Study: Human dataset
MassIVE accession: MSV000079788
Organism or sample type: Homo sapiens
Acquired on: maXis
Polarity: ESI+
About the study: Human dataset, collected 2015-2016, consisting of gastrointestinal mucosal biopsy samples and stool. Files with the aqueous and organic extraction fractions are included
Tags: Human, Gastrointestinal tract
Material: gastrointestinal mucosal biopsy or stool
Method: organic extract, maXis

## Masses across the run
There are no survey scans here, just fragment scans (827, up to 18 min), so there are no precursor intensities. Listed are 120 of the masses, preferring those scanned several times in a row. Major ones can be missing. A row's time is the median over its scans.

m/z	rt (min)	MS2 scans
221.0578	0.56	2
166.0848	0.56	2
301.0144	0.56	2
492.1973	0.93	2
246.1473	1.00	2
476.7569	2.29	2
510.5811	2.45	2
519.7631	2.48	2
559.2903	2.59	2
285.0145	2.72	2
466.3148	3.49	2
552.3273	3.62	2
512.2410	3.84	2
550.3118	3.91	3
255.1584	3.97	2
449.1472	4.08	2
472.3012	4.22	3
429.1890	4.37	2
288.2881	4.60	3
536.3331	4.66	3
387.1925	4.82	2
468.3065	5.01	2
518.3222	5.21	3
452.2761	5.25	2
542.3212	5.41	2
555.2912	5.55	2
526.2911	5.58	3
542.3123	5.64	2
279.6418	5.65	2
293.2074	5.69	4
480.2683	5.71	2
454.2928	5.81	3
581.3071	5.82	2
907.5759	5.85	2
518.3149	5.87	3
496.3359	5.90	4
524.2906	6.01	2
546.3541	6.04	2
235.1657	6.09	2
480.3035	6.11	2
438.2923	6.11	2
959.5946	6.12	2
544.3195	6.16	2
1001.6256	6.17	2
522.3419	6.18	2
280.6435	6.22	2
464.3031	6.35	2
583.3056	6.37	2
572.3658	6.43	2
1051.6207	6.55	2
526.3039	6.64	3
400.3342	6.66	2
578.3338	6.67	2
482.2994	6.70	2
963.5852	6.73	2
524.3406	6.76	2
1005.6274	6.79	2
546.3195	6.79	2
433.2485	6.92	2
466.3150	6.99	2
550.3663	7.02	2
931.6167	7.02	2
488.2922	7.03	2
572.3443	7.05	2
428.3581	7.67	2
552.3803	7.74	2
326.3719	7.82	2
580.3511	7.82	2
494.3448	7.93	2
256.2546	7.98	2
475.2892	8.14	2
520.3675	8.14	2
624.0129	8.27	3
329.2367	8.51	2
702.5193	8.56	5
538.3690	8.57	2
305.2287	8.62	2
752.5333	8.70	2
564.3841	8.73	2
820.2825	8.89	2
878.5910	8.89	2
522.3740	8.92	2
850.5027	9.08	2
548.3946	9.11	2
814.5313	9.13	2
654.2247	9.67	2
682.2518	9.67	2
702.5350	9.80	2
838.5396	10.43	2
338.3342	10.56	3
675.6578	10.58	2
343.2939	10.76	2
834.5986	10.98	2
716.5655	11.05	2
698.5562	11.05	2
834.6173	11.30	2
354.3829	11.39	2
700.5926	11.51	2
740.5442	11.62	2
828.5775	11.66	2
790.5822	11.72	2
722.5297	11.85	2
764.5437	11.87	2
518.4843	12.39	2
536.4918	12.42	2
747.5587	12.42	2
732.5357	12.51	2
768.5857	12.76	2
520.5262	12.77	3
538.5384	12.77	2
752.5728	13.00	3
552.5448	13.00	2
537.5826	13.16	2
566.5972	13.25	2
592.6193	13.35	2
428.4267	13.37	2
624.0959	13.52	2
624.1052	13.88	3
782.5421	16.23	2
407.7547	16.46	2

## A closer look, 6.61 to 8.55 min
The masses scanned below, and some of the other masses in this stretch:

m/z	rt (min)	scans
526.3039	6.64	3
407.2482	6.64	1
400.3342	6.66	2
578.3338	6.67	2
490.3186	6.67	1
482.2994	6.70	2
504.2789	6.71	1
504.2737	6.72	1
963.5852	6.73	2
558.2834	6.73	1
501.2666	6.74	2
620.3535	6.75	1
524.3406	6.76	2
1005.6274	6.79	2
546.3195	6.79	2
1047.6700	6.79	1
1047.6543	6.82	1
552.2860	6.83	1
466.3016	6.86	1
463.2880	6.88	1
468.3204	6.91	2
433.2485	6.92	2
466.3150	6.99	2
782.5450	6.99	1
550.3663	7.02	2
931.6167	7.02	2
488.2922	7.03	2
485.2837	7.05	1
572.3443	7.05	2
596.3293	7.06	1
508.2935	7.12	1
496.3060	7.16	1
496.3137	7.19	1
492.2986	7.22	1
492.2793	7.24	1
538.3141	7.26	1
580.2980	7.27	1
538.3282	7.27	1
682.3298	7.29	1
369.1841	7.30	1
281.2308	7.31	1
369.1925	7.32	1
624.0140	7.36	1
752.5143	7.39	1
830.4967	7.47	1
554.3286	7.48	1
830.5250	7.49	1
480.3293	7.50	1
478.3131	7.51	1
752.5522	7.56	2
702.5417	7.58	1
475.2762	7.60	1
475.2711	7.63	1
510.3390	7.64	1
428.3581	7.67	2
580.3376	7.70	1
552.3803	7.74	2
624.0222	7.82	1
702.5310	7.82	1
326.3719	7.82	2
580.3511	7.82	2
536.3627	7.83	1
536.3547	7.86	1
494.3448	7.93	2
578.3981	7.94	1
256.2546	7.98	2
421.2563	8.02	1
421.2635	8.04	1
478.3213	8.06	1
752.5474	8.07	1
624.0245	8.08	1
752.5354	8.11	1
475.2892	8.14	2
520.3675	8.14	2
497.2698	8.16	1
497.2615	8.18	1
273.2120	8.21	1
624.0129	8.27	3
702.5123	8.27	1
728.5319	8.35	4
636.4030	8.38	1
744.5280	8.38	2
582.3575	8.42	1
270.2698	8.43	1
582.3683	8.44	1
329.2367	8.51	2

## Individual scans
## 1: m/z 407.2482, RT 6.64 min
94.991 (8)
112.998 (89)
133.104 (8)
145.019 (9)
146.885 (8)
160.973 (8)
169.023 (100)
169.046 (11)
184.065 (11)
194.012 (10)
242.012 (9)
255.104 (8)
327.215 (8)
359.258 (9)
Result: Low-mass fragments fit 169.023 C6H5N2O4+. No formula scored well. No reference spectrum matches.

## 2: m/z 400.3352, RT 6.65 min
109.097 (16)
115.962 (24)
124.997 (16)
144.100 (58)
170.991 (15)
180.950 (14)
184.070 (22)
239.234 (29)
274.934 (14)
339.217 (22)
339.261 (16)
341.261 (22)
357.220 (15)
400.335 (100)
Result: Mass differences fit C3H9N to 341.261. No formula scored well. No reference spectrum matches.

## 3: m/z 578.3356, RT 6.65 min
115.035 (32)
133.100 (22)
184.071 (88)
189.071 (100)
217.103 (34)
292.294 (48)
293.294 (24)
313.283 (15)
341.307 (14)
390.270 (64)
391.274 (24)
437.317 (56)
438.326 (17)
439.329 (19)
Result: Mass differences fit C2H8NO4P to 437.317. No formula scored well. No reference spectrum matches.

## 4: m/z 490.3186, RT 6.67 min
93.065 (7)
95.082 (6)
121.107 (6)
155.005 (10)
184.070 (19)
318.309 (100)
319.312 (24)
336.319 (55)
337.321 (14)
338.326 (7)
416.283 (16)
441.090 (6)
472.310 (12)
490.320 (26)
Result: No formula scored well. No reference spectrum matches.

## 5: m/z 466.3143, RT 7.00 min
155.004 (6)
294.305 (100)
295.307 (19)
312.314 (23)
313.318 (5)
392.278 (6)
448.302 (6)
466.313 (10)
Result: Best ion formula, uncertain: C26H44NO6+. May be an in-source fragment. Some main peaks are unassigned, so the spectrum may be mixed.

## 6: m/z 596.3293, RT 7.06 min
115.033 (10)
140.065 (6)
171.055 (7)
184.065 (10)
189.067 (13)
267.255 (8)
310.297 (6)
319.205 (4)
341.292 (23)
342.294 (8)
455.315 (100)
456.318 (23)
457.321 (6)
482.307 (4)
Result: Likely formula C31H50NO8P ([M+H]+, ion C31H51NO8P+). A better scan would help confirm this. (p = 0.70).
Peaks:
- 189.067 C8H14O3P+
- 319.205 C23H27O+
- 455.315 C29H43O4+

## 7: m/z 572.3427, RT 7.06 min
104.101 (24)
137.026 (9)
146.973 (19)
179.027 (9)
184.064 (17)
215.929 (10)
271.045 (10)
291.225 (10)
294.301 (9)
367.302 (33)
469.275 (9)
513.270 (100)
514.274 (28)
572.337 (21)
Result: Mass differences fit C3H9N to 513.270. No formula scored well. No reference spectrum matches.

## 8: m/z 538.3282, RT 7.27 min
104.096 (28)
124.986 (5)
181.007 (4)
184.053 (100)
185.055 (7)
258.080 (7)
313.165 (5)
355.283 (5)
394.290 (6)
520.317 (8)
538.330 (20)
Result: Ranked ion formulas (unconfirmed): C26H53NO6PS+ 0.36; C28H48N3O5S+ 0.14. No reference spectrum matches.

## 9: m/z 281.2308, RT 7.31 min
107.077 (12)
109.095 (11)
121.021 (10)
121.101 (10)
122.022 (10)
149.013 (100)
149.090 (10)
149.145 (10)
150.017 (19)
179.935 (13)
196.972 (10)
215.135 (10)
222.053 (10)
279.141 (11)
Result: Low-mass fragments fit 121.101 C9H13+. No formula scored well. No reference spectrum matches.

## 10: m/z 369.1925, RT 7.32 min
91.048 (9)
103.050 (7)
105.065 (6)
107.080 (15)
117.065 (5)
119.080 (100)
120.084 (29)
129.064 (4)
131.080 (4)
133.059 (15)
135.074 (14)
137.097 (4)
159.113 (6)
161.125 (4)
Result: Low-mass fragments fit 119.080 C4H11N2O2+, 107.080 C3H11N2O2+. No formula scored well. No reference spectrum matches.

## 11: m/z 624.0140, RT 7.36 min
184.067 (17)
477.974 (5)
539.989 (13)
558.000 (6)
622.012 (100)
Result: Reads as inorganic or metal-containing ion. (p = 0.80)

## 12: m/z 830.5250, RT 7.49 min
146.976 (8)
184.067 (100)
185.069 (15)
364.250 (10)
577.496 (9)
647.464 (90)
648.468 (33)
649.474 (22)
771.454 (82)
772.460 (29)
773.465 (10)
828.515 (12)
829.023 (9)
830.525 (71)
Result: Best ion formula, uncertain: C45H78NNaO9P+. (p = 0.59).
Peaks:
- 771.454 C42H69NaO9P+ (C3H9N lost)
- 830.525 C45H78NNaO9P+ (precursor)

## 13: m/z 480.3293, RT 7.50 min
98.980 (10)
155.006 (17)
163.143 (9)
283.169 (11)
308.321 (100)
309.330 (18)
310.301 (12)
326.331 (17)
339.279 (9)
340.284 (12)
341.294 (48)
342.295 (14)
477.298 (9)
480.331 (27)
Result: Low-mass fragments fit 163.143 C7H19N2O2+. No formula scored well. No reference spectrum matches.

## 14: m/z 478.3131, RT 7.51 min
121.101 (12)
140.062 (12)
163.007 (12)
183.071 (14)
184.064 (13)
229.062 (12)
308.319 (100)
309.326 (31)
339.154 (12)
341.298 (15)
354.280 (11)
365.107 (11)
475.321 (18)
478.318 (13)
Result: Low-mass fragments fit 121.101 C9H13+. No formula scored well. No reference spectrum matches.

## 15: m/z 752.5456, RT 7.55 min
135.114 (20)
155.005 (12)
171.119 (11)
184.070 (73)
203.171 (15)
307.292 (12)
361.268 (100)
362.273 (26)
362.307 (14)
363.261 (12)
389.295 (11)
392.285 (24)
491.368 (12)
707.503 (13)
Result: No formula scored well. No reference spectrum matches.

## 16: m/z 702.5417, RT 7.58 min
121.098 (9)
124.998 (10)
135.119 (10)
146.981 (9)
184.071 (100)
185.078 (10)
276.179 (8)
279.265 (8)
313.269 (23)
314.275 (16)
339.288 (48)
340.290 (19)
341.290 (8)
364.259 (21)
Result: Likely formula C39H76NO7P ([M+H]+, ion C39H77NO7P+). (p = 0.76). Likely class: Glycerophospholipids.
Peaks:
- 124.998 C2H6O4P+
- 279.265 C19H35O+
- 313.269 C19H37O3+
- 339.288 C21H39O3+

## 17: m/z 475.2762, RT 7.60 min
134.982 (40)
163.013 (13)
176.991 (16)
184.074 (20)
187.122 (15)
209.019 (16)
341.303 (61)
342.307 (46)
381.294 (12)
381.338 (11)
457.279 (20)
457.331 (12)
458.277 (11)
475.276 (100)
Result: No formula scored well. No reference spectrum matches.

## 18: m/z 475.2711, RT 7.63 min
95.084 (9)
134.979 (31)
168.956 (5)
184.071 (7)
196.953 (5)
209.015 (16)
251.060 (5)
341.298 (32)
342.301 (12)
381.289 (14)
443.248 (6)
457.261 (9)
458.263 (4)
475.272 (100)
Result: Mass differences fit H2O to 457.261. No formula scored well. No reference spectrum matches.

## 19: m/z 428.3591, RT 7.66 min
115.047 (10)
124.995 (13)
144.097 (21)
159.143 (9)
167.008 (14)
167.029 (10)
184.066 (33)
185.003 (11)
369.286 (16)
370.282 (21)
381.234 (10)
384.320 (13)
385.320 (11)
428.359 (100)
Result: Mass differences fit C3H9N to 369.286. No formula scored well. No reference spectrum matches.

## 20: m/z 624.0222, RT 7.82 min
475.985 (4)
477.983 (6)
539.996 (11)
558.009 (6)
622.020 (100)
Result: Reads as inorganic or metal-containing ion. A better scan would help confirm this. (p = 0.74)

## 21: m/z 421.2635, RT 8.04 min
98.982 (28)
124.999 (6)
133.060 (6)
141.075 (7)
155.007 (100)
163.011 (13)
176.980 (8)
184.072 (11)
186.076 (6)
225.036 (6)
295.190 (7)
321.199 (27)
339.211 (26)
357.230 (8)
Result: Low-mass fragments fit 141.075 C5H9N4O+. No formula scored well. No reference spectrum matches.

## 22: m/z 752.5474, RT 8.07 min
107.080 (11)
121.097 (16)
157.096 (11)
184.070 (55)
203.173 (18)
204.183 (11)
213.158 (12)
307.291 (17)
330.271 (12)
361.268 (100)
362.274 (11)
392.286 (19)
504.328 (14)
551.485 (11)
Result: Best ion formula, uncertain: C41H80NNaO7P+. Another ion of the same compound would help confirm this. (p = 0.73).
Peaks:
- 361.268 C21H38NaO3+

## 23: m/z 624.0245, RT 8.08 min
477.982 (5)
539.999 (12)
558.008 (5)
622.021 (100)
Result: Reads as inorganic or metal-containing ion. A better scan would help confirm this. (p = 0.69)

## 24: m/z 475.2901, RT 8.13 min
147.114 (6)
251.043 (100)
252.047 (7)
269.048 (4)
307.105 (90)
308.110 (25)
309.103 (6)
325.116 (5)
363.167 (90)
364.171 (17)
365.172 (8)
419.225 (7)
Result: Best ion formula, uncertain: C28H40N2NaO3+. A better scan would help confirm this. (p = 0.67).
Peaks:
- 307.105 C16H16N2NaO3+
- 363.167 C20H24N2NaO3+
- 419.225 C24H32N2NaO3+ (C4H8 lost)

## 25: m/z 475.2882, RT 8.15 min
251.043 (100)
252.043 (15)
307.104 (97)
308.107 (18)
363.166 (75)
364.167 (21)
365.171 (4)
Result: Best ion formula, uncertain: C28H40N2NaO3+. A better scan would help confirm this. (p = 0.53).
Peaks:
- 307.104 C16H16N2NaO3+
- 363.166 C20H24N2NaO3+

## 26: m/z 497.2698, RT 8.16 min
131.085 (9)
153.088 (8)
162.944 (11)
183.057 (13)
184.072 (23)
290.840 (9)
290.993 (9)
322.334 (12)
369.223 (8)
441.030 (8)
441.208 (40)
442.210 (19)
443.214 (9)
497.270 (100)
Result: Mass differences fit C4H8 to 441.208. Low-mass fragments fit 131.085 C10H11+. No formula scored well. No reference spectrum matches.

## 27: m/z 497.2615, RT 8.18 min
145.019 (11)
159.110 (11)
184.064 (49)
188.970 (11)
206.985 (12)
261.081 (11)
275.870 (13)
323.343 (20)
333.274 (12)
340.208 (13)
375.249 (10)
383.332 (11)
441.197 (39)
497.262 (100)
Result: Best ion formula, uncertain: C24H43NaO7P+. Another ion of the same compound would help confirm this.

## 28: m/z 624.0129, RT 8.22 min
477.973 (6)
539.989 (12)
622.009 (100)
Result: Reads as inorganic or metal-containing ion. (p = 0.80)

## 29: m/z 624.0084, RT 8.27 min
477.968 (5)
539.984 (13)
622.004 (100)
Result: Reads as inorganic or metal-containing ion. (p = 0.80)

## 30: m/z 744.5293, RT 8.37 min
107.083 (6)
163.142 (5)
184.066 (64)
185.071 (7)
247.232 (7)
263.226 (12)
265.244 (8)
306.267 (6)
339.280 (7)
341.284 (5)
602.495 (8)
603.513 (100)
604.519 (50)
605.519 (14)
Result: Mass differences fit C2H8NO4P to 603.513. Low-mass fragments fit 163.142 C7H19N2O2+. No formula scored well. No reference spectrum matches.

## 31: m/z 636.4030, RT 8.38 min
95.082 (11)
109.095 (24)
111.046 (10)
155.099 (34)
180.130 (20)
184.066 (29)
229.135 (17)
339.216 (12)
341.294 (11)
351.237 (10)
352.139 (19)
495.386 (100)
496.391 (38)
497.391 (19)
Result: Best ion formula, uncertain: C35H59NO7P+.

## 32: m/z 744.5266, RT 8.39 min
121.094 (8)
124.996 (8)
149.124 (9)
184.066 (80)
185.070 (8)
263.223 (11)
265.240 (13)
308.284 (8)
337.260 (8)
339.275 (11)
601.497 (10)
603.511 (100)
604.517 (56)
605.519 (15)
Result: Mass differences fit C2H8NO4P to 603.511. No formula scored well. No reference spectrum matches.

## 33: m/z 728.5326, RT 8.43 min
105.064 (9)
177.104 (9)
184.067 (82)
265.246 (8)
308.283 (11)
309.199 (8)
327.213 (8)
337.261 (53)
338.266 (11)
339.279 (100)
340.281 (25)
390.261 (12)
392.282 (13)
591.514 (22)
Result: Low-mass fragments fit 105.064 C3H9N2O2+. No formula scored well. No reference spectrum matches.

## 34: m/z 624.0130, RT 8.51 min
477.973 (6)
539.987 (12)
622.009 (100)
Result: Reads as inorganic or metal-containing ion. (p = 0.80)

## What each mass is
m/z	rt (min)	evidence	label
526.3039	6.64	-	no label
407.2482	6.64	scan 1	no label
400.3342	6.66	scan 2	no label
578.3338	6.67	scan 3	no label
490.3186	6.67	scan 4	no label
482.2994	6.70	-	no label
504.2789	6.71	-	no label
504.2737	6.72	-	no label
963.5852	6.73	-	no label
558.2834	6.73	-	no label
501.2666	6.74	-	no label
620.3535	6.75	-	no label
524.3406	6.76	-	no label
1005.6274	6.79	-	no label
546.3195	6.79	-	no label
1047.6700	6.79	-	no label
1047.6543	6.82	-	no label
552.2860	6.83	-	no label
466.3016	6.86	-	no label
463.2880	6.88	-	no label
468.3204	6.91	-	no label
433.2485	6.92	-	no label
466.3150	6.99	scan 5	tentatively C26H44NO6+ (the spectrum may be mixed)
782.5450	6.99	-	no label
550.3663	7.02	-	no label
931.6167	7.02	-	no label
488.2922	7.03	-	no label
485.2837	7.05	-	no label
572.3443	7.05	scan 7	no label
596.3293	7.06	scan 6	probably C31H50NO8P [M+H]+
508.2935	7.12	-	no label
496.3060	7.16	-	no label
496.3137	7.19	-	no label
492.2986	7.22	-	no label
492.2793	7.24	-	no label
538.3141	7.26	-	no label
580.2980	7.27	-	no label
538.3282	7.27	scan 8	no label
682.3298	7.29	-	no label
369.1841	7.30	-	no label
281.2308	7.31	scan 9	no label
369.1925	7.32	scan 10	no label
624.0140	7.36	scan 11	probably an inorganic or metal-containing ion
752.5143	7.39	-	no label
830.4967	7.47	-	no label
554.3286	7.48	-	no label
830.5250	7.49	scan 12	tentatively C45H78NNaO9P+
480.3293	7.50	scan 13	no label
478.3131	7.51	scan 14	no label
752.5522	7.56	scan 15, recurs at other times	no label (perhaps background, or a peak's tail)
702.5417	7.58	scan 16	probably C39H76NO7P [M+H]+
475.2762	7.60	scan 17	no label
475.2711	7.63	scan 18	no label
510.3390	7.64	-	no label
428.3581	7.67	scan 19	no label
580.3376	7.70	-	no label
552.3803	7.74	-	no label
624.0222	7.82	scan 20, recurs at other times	probably an inorganic or metal-containing ion (perhaps background, or a peak's tail)
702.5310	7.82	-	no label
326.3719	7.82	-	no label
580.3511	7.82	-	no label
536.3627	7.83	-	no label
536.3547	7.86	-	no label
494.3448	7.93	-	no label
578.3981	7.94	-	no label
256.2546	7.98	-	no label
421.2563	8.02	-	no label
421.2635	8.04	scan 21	no label
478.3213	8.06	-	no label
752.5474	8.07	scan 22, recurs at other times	tentatively C41H80NNaO7P+ (perhaps background, or a peak's tail)
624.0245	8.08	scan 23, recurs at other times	probably an inorganic or metal-containing ion (perhaps background, or a peak's tail)
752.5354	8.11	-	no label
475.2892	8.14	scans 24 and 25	tentatively C28H40N2NaO3+
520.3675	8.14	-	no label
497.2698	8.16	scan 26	no label
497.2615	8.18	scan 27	tentatively C24H43NaO7P+
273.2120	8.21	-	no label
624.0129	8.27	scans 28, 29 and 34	probably an inorganic or metal-containing ion
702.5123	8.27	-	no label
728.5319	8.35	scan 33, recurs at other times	no label (perhaps background, or a peak's tail)
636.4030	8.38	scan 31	tentatively C35H59NO7P+
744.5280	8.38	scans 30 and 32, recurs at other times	no label (perhaps background, or a peak's tail)
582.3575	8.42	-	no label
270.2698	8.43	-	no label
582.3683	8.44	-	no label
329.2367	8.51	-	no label